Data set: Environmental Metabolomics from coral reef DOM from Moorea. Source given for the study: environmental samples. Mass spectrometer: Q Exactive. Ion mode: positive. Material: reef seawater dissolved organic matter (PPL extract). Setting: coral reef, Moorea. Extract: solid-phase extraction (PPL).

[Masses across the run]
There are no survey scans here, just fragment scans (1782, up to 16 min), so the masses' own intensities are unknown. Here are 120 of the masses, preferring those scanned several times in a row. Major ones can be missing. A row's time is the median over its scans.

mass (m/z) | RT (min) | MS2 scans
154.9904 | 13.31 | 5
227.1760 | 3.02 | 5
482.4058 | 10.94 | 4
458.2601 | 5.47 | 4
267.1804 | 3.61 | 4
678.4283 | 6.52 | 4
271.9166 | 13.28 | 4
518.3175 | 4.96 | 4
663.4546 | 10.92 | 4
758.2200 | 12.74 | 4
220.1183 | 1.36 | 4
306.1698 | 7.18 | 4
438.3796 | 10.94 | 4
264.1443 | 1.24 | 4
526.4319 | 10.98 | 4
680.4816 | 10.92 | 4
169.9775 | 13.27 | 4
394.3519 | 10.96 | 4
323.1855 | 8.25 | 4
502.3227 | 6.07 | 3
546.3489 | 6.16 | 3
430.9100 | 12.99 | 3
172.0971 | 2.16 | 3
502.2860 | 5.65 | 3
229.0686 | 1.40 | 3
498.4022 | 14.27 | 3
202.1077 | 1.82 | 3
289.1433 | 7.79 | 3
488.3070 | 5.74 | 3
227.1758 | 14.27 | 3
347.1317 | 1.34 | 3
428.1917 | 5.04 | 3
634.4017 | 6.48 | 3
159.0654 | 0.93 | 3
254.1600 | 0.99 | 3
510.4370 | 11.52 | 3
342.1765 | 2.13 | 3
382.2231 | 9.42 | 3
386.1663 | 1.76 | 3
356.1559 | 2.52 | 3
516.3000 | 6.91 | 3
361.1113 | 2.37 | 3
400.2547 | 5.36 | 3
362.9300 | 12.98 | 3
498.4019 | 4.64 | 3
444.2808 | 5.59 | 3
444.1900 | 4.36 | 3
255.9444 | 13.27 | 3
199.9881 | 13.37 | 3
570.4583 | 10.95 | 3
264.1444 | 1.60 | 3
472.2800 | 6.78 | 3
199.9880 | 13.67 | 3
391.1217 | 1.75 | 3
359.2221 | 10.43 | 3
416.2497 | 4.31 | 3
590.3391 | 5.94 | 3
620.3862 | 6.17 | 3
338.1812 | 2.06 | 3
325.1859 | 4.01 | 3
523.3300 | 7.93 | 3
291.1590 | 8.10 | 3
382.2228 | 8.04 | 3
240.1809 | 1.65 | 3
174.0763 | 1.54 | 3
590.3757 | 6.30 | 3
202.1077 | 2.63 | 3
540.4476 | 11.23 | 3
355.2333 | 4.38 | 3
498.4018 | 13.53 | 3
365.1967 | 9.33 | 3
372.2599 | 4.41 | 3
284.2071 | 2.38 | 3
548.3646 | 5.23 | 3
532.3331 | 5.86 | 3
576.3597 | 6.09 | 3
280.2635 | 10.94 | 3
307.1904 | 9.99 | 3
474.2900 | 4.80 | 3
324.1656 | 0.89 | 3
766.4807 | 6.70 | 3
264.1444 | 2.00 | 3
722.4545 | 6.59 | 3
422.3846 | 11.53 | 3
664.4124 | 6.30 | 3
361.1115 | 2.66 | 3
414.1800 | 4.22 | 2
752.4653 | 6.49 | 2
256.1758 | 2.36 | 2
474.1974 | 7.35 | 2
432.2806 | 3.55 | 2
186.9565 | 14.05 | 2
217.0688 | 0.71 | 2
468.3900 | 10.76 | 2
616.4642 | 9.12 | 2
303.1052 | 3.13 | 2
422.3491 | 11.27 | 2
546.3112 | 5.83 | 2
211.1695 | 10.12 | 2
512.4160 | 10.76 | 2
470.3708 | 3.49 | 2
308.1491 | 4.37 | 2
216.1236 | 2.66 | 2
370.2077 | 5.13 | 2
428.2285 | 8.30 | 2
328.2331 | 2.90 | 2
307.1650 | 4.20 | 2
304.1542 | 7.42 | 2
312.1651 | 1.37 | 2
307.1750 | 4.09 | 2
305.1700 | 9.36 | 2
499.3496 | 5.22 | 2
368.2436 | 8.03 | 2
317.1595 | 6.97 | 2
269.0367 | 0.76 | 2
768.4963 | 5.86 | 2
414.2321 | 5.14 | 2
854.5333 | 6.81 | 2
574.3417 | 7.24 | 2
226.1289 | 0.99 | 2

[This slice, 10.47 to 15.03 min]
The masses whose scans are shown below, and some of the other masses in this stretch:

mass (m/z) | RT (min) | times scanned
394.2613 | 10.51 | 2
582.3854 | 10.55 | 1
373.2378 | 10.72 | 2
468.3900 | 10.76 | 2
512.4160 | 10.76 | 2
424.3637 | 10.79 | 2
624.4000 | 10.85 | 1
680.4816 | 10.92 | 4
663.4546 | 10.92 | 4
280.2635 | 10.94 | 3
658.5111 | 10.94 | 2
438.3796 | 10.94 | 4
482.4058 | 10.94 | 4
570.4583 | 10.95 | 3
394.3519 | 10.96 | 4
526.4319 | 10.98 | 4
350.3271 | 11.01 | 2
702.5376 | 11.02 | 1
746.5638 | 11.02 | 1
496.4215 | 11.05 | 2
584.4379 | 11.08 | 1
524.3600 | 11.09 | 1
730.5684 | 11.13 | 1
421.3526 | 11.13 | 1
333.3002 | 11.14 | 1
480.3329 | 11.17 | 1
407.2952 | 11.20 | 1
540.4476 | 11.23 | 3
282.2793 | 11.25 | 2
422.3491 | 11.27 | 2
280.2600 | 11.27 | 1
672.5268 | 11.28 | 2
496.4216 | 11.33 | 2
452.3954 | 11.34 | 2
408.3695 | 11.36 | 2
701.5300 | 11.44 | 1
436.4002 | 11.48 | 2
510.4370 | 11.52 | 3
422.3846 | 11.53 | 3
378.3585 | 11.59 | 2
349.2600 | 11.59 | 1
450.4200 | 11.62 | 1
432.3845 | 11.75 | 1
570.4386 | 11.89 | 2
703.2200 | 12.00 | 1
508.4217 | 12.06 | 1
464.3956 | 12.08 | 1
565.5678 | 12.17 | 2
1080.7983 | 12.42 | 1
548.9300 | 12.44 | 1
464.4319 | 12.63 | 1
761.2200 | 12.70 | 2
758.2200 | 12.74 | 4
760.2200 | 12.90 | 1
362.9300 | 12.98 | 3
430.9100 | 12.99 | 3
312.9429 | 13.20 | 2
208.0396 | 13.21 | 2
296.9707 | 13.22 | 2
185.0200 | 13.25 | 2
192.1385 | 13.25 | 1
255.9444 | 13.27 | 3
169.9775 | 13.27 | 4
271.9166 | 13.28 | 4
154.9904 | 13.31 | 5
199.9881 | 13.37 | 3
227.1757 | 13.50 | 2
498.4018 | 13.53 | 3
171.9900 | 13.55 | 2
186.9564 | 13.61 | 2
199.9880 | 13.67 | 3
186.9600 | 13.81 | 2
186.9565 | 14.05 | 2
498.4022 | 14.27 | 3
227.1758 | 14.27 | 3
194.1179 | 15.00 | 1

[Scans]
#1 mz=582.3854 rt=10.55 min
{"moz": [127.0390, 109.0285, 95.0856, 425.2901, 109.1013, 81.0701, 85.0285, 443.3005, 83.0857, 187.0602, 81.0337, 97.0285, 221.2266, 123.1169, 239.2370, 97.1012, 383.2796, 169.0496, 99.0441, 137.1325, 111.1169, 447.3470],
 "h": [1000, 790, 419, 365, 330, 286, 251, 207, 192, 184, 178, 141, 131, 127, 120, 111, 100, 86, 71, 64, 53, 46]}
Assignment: Tentatively CCCCCCCCCCCCCCCC(=O)OC1C(O)C(COC(C)=O)OC(OCC(O)C(O)CO)C1O or a related isomer (C28H52O11, [M+NH4]+). Class: Saccharolipids.
Annotated peaks: m/z 81.0337 C5H5O+ | m/z 81.0701 C6H9+ | m/z 83.0857 C6H11+ | m/z 85.0285 C4H5O2+ | m/z 95.0856 C7H11+ | m/z 97.0285 C5H5O2+ | m/z 97.1012 C7H13+ | m/z 99.0441 C5H7O2+ | m/z 109.0285 C6H5O2+ | m/z 109.1013 C8H13+ | m/z 111.1169 C8H15+ | m/z 123.1169 C9H15+ | m/z 127.0390 C6H7O3+ | m/z 137.1325 C10H17+ | m/z 169.0496 C8H9O4+ | m/z 187.0602 C8H11O5+ | m/z 221.2266 C16H29+ | m/z 239.2370 C16H31O+

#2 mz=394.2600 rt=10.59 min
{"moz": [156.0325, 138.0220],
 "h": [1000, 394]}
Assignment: No confident match or formula.

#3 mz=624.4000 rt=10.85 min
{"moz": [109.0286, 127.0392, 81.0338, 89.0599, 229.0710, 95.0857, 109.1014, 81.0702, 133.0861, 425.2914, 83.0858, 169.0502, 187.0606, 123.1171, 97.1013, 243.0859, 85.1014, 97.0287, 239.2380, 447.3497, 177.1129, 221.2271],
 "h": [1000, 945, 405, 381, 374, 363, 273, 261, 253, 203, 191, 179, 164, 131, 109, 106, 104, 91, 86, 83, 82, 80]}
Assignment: By mass alone: 133.0861 C6H13O3+, 127.0392 C6H7O3+, 123.1171 C9H15+, 109.1014 C8H13+, 109.0286 C6H5O2+, 97.1013 C7H13+, 97.0287 C5H5O2+, 95.0857 C7H11+, 89.0599 C4H9O2+, 85.1014 C6H13+, 83.0858 C6H11+, 81.0702 C6H9+, 81.0338 C5H5O+. Often a marker: 133.0861 (polyethylene glycol unit), 89.0599 (polyethylene glycol unit); isomers are possible.

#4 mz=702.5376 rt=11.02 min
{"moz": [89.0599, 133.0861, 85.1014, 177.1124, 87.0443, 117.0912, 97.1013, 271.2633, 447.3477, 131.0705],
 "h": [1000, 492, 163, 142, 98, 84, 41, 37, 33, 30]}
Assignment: Ion C35H76NO12+, likely [M+NH4]+ of C35H72O12; structure open. Class: Organooxygen compounds.
Annotated peaks: m/z 85.1014 C6H13+ | m/z 87.0443 C4H7O2+ | m/z 89.0599 C4H9O2+ | m/z 97.1013 C7H13+ | m/z 117.0912 C6H13O2+ | m/z 133.0861 C6H13O3+ | m/z 177.1124 C8H17O4+
Candidates for C35H72O12 [M+NH4]+, with the chance of each: CCCCCCCCCCCCCOCCOCCOCCOCCOCCOCCOCCOCCOCCOCCOCCO 0.47 | CC(C)CCCCCCCCCCOCCOCCOCCOCCOCCOCCOCCOCCOCCOCCOCCO 0.04 | not listed 0.49

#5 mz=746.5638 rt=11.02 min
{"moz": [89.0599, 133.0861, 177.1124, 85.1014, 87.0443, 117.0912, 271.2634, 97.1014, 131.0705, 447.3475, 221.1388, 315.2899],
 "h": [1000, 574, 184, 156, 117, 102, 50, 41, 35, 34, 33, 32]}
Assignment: Tentatively CCCCCCCCCCCCCOCCOCCOCCOCCOCCOCCOCCOCCOCCOCCOCCOCCO or a related isomer (C37H76O13, [M+NH4]+).
Annotated peaks: m/z 85.1014 C6H13+ | m/z 87.0443 C4H7O2+ | m/z 89.0599 C4H9O2+ | m/z 97.1014 C7H13+ | m/z 117.0912 C6H13O2+ | m/z 133.0861 C6H13O3+ | m/z 177.1124 C8H17O4+ | m/z 271.2634 C17H35O2+
Candidates for C37H76O13 [M+NH4]+, with the chance of each: CCCCCCCCCCCCCOCCOCCOCCOCCOCCOCCOCCOCCOCCOCCOCCOCCO 0.37 | CC(C)CCCCCCCCCCOCCOCCOCCOCCOCCOCCOCCOCCOCCOCCOCCOCCO 0.04 | not listed 0.59

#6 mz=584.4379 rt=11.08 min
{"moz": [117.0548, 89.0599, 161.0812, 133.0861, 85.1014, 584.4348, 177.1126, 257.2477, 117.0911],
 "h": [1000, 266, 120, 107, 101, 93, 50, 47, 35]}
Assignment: Tentatively CCCCCCCCCCCCOCCOCCOCCOCCOCCOCCOCCOCC(=O)OC or a related isomer (C29H58O10, [M+NH4]+). Class: Carboxylic acids and derivatives.
Annotated peaks: m/z 85.1014 C6H13+ | m/z 89.0599 C4H9O2+ | m/z 117.0548 C5H9O3+ | m/z 133.0861 C6H13O3+ | m/z 161.0812 C7H13O4+ | m/z 177.1126 C8H17O4+ | m/z 257.2477 C16H33O2+ | m/z 584.4348 precursor

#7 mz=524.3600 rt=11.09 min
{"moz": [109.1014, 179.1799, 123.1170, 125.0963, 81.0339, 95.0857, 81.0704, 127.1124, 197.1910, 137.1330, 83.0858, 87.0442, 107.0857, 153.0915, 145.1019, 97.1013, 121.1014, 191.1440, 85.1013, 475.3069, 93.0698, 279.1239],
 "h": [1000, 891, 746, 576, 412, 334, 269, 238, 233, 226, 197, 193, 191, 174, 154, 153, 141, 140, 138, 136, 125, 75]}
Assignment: Ion formula probably C29H50NO7+. Another ion of the same compound would help confirm this.
Annotated peaks: m/z 81.0339 C5H5O+ | m/z 81.0704 C6H9+ | m/z 83.0858 C6H11+ | m/z 85.1013 C6H13+ | m/z 87.0442 C4H7O2+ | m/z 93.0698 C7H9+ | m/z 95.0857 C7H11+ | m/z 97.1013 C7H13+ | m/z 107.0857 C8H11+ | m/z 109.1014 C8H13+ | m/z 121.1014 C9H13+ | m/z 123.1170 C9H15+ | m/z 125.0963 C8H13O+ | m/z 127.1124 C8H15O+ | m/z 137.1330 C10H17+ | m/z 145.1019 C11H13+ | m/z 153.0915 C9H13O2+ | m/z 179.1799 C13H23+ | m/z 191.1440 C13H19O+ | m/z 197.1910 C13H25O+ | m/z 279.1239 C15H19O5+ | m/z 475.3069 C28H43O6+

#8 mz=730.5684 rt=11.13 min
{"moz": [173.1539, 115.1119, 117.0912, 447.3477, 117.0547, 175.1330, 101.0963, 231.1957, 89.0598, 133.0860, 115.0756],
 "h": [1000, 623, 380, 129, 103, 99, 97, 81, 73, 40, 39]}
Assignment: Ion C37H80NO12+, likely [M+NH4]+ of C37H76O12; structure open. Class: Organooxygen compounds.
Annotated peaks: m/z 89.0598 C4H9O2+ | m/z 101.0963 C6H13O+ | m/z 115.1119 C7H15O+ | m/z 117.0547 C5H9O3+ | m/z 117.0912 C6H13O2+ | m/z 173.1539 C10H21O2+ | m/z 175.1330 C9H19O3+ | m/z 231.1957 C13H27O3+
Candidates for C37H76O12 [M+NH4]+, with the chance of each: CCCCOCC(C)OCC(C)OCC(C)OCC(C)OCC(C)OCC(C)OCC(C)OCC(C)OCC(C)OCC(C)OCC(C)O 0.38 | CCCCOC(C)COC(C)COC(C)COC(C)COC(C)COC(C)COC(C)COC(C)COC(C)COC(C)COC(C)CO 0.13 | CCCCOCCCOCCCOCCCOCCCOCCCOCCCOCCCOCCCOCCCOCCCOCCCO 0.03 | not listed 0.46

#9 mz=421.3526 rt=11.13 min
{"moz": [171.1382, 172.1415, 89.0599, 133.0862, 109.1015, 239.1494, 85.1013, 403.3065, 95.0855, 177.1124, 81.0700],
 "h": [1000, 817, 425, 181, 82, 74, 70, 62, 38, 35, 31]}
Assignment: Ion C23H49O6+, likely [M+H]+ of C23H48O6; structure open.
Annotated peaks: m/z 85.1013 C6H13+ | m/z 109.1015 C8H13+ | m/z 171.1382 C10H19O2+ | m/z 239.1494 C10H23O6+
Candidates for C23H48O6 [M+H]+, with the chance of each: 2-[2-[2-[2-(2-tridecoxyethoxy)ethoxy]ethoxy]ethoxy]ethanol, CCCCCCCCCCCCCOCCOCCOCCOCCOCCO 0.26 | not listed 0.74

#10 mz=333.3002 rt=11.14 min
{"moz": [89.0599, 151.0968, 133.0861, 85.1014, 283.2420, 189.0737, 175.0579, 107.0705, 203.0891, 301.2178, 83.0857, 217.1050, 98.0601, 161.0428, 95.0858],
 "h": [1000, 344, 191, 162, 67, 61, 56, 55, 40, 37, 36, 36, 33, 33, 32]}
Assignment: Tentatively 2-[2-(2-tridecoxyethoxy)ethoxy]ethanol, CCCCCCCCCCCCCOCCOCCOCCO or a related isomer (C19H40O4, [M+H]+). Class: Organooxygen compounds.
Annotated peaks: m/z 85.1014 C6H13+ | m/z 107.0705 C4H11O3+ | m/z 151.0968 C6H15O4+
Candidates for C19H40O4 [M+H]+, with the chance of each: 2-[2-(2-tridecoxyethoxy)ethoxy]ethanol, CCCCCCCCCCCCCOCCOCCOCCO 0.18 | not listed 0.82

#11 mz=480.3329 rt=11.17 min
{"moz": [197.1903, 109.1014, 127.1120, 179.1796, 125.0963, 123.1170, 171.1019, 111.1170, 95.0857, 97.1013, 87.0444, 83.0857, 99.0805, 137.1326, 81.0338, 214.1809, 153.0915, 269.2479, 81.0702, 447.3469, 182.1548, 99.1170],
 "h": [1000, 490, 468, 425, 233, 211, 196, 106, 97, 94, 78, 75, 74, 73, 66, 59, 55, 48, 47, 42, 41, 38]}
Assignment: Ion formula C27H46NO6+; adduct and structure open. A better scan would help confirm this.
Annotated peaks: m/z 81.0338 C5H5O+ | m/z 81.0702 C6H9+ | m/z 83.0857 C6H11+ | m/z 87.0444 C4H7O2+ | m/z 95.0857 C7H11+ | m/z 97.1013 C7H13+ | m/z 99.0805 C6H11O+ | m/z 109.1014 C8H13+ | m/z 111.1170 C8H15+ | m/z 123.1170 C9H15+ | m/z 125.0963 C8H13O+ | m/z 127.1120 C8H15O+ | m/z 137.1326 C10H17+ | m/z 153.0915 C9H13O2+ | m/z 171.1019 C9H15O3+ | m/z 179.1796 C13H23+ | m/z 182.1548 C11H20NO+ | m/z 197.1903 C13H25O+ | m/z 214.1809 C12H24NO2+ | m/z 269.2479 C17H33O2+

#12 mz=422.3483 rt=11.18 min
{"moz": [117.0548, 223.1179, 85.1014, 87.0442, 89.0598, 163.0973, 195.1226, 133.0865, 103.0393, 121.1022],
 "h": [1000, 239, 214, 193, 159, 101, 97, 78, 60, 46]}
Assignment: Tentatively methyl 2-[2-[2-(2-tridecoxyethoxy)ethoxy]ethoxy]acetate, CCCCCCCCCCCCCOCCOCCOCCOCC(=O)OC or a related isomer (C22H44O6, [M+NH4]+). Class: Carboxylic acids and derivatives.
Annotated peaks: m/z 85.1014 C6H13+ | m/z 87.0442 C4H7O2+ | m/z 103.0393 C4H7O3+ | m/z 117.0548 C5H9O3+ | m/z 121.1022 C9H13+ | m/z 163.0973 C7H15O4+ | m/z 195.1226 C8H19O5+ | m/z 223.1179 C9H19O6+

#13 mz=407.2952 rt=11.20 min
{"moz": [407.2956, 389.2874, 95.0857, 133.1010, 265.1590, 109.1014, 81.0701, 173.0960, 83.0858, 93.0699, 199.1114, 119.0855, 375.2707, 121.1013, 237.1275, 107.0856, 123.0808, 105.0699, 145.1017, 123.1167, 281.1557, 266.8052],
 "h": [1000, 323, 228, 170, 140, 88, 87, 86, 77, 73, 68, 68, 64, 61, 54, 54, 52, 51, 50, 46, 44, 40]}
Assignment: Ion formula C28H39O2+; adduct and structure open.
Annotated peaks: m/z 81.0701 C6H9+ | m/z 83.0858 C6H11+ | m/z 93.0699 C7H9+ | m/z 95.0857 C7H11+ | m/z 105.0699 C8H9+ | m/z 107.0856 C8H11+ | m/z 109.1014 C8H13+ | m/z 119.0855 C9H11+ | m/z 121.1013 C9H13+ | m/z 123.0808 C8H11O+ | m/z 123.1167 C9H15+ | m/z 133.1010 C10H13+ | m/z 145.1017 C11H13+ | m/z 173.0960 C12H13O+ | m/z 199.1114 C14H15O+ | m/z 237.1275 C17H17O+ | m/z 265.1590 C19H21O+ | m/z 407.2956 precursor

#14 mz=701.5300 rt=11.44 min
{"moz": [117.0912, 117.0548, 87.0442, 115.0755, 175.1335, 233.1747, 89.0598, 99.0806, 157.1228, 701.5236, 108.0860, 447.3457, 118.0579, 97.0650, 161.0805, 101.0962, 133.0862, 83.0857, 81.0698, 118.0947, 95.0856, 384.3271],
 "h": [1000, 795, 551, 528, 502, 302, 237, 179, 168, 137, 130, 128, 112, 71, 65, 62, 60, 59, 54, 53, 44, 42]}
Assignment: By mass alone: 157.1228 C9H17O2+, 133.0862 C6H13O3+, 117.0912 C6H13O2+, 117.0548 C5H9O3+, 115.0755 C6H11O2+, 101.0962 C6H13O+, 99.0806 C6H11O+, 97.0650 C6H9O+, 89.0598 C4H9O2+, 87.0442 C4H7O2+, 83.0857 C6H11+, 81.0698 C6H9+. Often a marker: 89.0598 (polyethylene glycol unit); isomers are possible.

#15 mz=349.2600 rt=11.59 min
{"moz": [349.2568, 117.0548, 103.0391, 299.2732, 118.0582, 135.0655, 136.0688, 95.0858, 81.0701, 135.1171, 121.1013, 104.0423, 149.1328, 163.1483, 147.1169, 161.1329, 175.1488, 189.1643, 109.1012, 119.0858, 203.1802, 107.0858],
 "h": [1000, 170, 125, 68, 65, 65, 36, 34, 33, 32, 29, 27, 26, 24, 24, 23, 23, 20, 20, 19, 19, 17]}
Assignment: By mass alone: 163.1483 C12H19+, 161.1329 C12H17+, 149.1328 C11H17+, 147.1169 C11H15+, 135.1171 C10H15+, 135.0655 C5H11O4+, 121.1013 C9H13+, 119.0858 C9H11+, 117.0548 C5H9O3+, 109.1012 C8H13+, 107.0858 C8H11+, 103.0391 C4H7O3+, 95.0858 C7H11+, 81.0701 C6H9+.

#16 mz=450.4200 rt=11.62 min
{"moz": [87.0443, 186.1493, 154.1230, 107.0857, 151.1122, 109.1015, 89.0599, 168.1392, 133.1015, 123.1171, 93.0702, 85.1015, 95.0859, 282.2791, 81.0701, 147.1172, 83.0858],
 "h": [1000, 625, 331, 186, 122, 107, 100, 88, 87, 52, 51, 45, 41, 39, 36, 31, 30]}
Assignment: By mass alone: 154.1230 C9H16NO+, 151.1122 C10H15O+, 133.1015 C10H13+, 123.1171 C9H15+, 109.1015 C8H13+, 107.0857 C8H11+, 93.0702 C7H9+, 89.0599 C4H9O2+, 87.0443 C4H7O2+.

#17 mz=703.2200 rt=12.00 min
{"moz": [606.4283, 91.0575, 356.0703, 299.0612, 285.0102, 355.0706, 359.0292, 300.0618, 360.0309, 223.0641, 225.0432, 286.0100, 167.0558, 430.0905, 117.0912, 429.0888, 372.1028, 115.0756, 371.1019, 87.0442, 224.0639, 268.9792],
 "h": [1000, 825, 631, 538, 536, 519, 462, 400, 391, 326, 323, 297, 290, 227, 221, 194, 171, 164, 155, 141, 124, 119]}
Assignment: Reads as siloxane background ion.

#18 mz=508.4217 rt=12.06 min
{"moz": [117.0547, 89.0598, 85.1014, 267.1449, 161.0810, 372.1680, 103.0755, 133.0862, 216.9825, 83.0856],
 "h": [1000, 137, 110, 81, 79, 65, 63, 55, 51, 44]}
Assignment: Tentatively CCCCCCCCCCCCCCCCOCCOCCOCCOCCOCC(=O)OC or a related isomer (C27H54O7, [M+NH4]+). Class: Carboxylic acids and derivatives.
Annotated peaks: m/z 83.0856 C6H11+ | m/z 85.1014 C6H13+ | m/z 103.0755 C5H11O2+ | m/z 117.0547 C5H9O3+ | m/z 161.0810 C7H13O4+ | m/z 267.1449 C11H23O7+

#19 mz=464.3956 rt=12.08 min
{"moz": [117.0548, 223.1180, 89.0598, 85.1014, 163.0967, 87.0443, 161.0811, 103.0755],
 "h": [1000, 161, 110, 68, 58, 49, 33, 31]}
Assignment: Tentatively methyl 2-[2-[2-(2-hexadecoxyethoxy)ethoxy]ethoxy]acetate, CCCCCCCCCCCCCCCCOCCOCCOCCOCC(=O)OC or a related isomer (C25H50O6, [M+NH4]+).
Annotated peaks: m/z 85.1014 C6H13+ | m/z 87.0443 C4H7O2+ | m/z 117.0548 C5H9O3+ | m/z 163.0967 C7H15O4+ | m/z 223.1180 C9H19O6+

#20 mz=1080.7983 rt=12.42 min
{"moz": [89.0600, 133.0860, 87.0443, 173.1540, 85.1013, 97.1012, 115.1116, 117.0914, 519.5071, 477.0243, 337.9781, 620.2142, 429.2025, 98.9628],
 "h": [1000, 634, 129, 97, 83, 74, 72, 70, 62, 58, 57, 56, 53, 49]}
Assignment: Ion C54H114NO19+, likely [M+NH4]+ of C54H110O19; structure open. Class: Organooxygen compounds.
Annotated peaks: m/z 85.1013 C6H13+ | m/z 87.0443 C4H7O2+ | m/z 89.0600 C4H9O2+ | m/z 97.1012 C7H13+ | m/z 115.1116 C7H15O+ | m/z 117.0914 C6H13O2+ | m/z 133.0860 C6H13O3+ | m/z 173.1540 C10H21O2+
Candidates for C54H110O19 [M+NH4]+, with the chance of each: CCCCCCCCCCCCCCCCCCOCCOCCOCCOCCOCCOCCOCCOCCOCCOCCOCCOCCOCCOCCOCCOCCOCCOCCO 0.48 | not listed 0.52

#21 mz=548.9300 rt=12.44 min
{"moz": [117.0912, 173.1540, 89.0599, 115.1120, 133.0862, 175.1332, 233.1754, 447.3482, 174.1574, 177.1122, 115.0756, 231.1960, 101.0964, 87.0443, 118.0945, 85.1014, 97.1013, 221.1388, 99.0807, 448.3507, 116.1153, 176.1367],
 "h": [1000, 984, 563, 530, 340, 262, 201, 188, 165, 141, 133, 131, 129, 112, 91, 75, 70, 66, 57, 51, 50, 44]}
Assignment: By mass alone: 173.1540 C10H21O2+, 133.0862 C6H13O3+, 117.0912 C6H13O2+, 115.1120 C7H15O+, 115.0756 C6H11O2+, 101.0964 C6H13O+, 99.0807 C6H11O+, 97.1013 C7H13+, 89.0599 C4H9O2+, 87.0443 C4H7O2+, 85.1014 C6H13+. Often a marker: 133.0862 (polyethylene glycol unit), 89.0599 (polyethylene glycol unit); isomers are possible.

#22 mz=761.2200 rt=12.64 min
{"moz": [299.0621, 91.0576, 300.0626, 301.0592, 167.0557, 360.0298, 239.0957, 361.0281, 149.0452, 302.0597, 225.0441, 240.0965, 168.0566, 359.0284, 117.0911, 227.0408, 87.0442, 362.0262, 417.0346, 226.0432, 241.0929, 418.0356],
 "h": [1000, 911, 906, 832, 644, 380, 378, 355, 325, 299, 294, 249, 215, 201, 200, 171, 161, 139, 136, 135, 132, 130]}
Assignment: By mass alone: 117.0911 C6H13O2+, 87.0442 C4H7O2+.

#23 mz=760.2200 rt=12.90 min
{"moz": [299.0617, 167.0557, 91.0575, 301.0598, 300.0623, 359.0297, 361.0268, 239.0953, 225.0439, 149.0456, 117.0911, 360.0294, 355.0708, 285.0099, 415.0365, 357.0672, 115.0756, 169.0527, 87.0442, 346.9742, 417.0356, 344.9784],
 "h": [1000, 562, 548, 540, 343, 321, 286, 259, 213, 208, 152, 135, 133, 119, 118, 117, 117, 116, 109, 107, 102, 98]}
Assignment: Reads as siloxane background ion.

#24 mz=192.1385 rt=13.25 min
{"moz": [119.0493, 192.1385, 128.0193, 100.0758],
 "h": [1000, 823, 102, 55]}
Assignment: Ion formula C12H18NO+; adduct and structure open. Class: Benzene and substituted derivatives.
Annotated peaks: m/z 100.0758 C5H10NO+ (C7H8 lost) | m/z 119.0493 C8H7O+ (C4H11N lost) | m/z 192.1385 precursor

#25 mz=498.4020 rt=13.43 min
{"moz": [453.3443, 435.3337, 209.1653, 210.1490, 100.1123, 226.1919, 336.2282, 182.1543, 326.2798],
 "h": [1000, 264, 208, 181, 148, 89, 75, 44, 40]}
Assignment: Mass differences fit C2H7N to 453.3443. By mass alone: 100.1123 C6H14N+.

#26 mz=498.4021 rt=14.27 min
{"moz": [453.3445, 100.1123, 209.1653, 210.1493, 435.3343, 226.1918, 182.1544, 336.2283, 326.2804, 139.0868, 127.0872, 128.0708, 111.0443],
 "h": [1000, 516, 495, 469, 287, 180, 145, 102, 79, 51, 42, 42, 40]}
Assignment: Mass differences fit C2H7N to 453.3445. By mass alone: 139.0868 C7H11N2O+, 100.1123 C6H14N+. Candidate ion formulas, none certain: C26H52N5O4+ 0.36.

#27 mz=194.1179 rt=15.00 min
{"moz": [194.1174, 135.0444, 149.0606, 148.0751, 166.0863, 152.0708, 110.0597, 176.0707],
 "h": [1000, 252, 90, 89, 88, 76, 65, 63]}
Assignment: Ion formula C11H16NO2+; adduct and structure open.
Annotated peaks: m/z 110.0597 C6H8NO+ (C5H8O lost) | m/z 135.0444 C8H7O2+ (C3H9N lost) | m/z 148.0751 C9H10NO+ (C2H6O lost) | m/z 149.0606 C9H9O2+ (C2H7N lost) | m/z 152.0708 C8H10NO2+ (C3H6 lost) | m/z 166.0863 C9H12NO2+ (C2H4 lost) | m/z 194.1174 precursor
Candidates, with the chance of each: isoproterenol, CC(C)NCC(O)c1ccc(O)c(O)c1 as [M+H-H2O]+ 0.14 | 2-phenyl-2-(propan-2-ylamino)acetic acid, CC(C)NC(C(=O)O)c1ccccc1 as [M+H]+ 0.06 | (4-carboxyphenyl)methyl-trimethylazanium, C[N+](C)(C)Cc1ccc(C(=O)O)cc1 as [M]+ 0.05 | 2-phenyl-2-(propylamino)acetic acid, CCCNC(C(=O)O)c1ccccc1 as [M+H]+ 0.04 | not listed 0.71

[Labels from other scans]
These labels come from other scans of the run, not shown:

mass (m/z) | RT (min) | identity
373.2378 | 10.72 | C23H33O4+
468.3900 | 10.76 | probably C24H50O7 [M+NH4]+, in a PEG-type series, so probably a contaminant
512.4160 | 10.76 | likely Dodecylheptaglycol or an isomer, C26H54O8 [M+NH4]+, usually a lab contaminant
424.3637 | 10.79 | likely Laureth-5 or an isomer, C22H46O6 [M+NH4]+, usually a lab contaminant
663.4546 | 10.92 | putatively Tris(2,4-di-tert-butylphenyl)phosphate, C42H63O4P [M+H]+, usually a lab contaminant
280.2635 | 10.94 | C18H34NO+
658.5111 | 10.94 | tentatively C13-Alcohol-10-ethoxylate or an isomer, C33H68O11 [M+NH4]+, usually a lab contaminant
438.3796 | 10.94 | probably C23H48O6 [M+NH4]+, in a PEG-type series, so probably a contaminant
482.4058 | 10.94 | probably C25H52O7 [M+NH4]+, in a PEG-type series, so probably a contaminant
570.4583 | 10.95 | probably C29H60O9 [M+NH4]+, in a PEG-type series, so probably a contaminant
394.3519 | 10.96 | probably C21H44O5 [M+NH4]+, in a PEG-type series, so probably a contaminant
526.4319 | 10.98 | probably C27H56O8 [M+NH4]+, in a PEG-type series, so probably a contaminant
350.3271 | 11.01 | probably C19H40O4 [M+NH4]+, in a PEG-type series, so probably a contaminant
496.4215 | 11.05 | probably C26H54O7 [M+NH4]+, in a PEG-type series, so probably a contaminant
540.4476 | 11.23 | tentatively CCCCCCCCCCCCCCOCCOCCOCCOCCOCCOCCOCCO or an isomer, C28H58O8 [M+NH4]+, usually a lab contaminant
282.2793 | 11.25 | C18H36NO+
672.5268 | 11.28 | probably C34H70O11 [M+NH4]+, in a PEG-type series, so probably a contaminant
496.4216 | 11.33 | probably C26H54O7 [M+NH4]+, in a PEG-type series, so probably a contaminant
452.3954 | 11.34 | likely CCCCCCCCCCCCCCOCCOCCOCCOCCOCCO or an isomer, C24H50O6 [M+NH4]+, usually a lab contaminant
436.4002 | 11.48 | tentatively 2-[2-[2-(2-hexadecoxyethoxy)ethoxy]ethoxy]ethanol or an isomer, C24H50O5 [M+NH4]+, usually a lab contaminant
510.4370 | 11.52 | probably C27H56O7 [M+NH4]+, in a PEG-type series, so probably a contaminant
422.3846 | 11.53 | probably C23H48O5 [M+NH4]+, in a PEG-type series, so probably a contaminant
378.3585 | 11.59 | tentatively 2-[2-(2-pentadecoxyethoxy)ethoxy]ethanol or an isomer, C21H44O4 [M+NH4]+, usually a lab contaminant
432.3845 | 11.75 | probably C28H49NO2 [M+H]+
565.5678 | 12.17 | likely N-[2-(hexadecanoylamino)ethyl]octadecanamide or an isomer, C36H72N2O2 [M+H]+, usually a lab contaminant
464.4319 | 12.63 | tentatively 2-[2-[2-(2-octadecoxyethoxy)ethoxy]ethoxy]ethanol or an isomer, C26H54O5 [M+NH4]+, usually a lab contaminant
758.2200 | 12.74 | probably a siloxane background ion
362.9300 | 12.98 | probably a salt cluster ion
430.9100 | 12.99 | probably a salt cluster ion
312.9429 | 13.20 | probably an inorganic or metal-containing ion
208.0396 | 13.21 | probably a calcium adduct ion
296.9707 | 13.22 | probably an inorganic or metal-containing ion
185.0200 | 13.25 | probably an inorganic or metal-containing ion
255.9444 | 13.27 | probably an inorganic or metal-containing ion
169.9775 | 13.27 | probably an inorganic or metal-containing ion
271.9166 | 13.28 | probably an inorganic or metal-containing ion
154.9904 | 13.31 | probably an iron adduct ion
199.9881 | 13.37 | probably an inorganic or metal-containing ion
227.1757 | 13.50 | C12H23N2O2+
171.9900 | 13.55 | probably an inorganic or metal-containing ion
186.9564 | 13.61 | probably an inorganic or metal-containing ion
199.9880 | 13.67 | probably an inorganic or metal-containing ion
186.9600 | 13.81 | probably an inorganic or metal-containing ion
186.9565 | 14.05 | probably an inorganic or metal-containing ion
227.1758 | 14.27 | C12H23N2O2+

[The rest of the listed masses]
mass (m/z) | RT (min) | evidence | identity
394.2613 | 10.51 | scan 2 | not assigned
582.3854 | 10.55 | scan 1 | tentatively CCCCCCCCCCCCCCCC(=O)OC1C(O)C(COC(C)=O)OC(OCC(O)C(O)CO)C1O or an isomer, C28H52O11 [M+NH4]+
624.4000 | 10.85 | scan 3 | not assigned
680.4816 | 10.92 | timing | probably [M+NH4]+ of the molecule that gives 663.4546 (putatively Tris(2,4-di-tert-butylphenyl)phosphate), usually a lab contaminant
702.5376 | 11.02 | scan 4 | probably C35H72O12 [M+NH4]+
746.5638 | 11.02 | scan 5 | tentatively CCCCCCCCCCCCCOCCOCCOCCOCCOCCOCCOCCOCCOCCOCCOCCOCCO or an isomer, C37H76O13 [M+NH4]+, usually a lab contaminant
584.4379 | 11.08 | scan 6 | tentatively CCCCCCCCCCCCOCCOCCOCCOCCOCCOCCOCCOCC(=O)OC or an isomer, C29H58O10 [M+NH4]+, usually a lab contaminant
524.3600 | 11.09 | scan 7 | tentatively C29H50NO7+
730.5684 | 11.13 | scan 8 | probably C37H76O12 [M+NH4]+
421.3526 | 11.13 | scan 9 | probably C23H48O6 [M+H]+
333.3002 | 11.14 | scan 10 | tentatively 2-[2-(2-tridecoxyethoxy)ethoxy]ethanol or an isomer, C19H40O4 [M+H]+, usually a lab contaminant
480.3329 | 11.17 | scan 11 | probably C27H46NO6+
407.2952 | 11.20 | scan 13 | C28H39O2+
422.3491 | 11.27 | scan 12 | tentatively methyl 2-[2-[2-(2-tridecoxyethoxy)ethoxy]ethoxy]acetate or an isomer, C22H44O6 [M+NH4]+, usually a lab contaminant
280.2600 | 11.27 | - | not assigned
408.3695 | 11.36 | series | likely a PEG-type polymer or detergent, one of a series with steps of C2H4O
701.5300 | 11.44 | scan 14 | not assigned
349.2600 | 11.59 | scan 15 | not assigned
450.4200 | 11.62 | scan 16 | not assigned
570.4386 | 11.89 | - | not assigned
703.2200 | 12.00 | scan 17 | probably a siloxane background ion
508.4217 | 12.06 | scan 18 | tentatively CCCCCCCCCCCCCCCCOCCOCCOCCOCCOCC(=O)OC or an isomer, C27H54O7 [M+NH4]+, usually a lab contaminant
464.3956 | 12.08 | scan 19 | tentatively methyl 2-[2-[2-(2-hexadecoxyethoxy)ethoxy]ethoxy]acetate or an isomer, C25H50O6 [M+NH4]+, usually a lab contaminant
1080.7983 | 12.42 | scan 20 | probably C54H110O19 [M+NH4]+
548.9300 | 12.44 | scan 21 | not assigned
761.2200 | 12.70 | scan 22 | not assigned
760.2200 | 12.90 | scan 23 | probably a siloxane background ion
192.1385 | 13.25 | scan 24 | C12H18NO+
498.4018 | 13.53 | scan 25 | not assigned
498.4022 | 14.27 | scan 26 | not assigned
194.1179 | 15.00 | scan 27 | C11H16NO2+

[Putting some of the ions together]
- At 10.92 min, 2 masses probably come from one molecule, putatively Tris(2,4-di-tert-butylphenyl)phosphate (C42H63O4P), usually a lab contaminant: 663.4546 [M+H]+ and 680.4816 [M+NH4]+.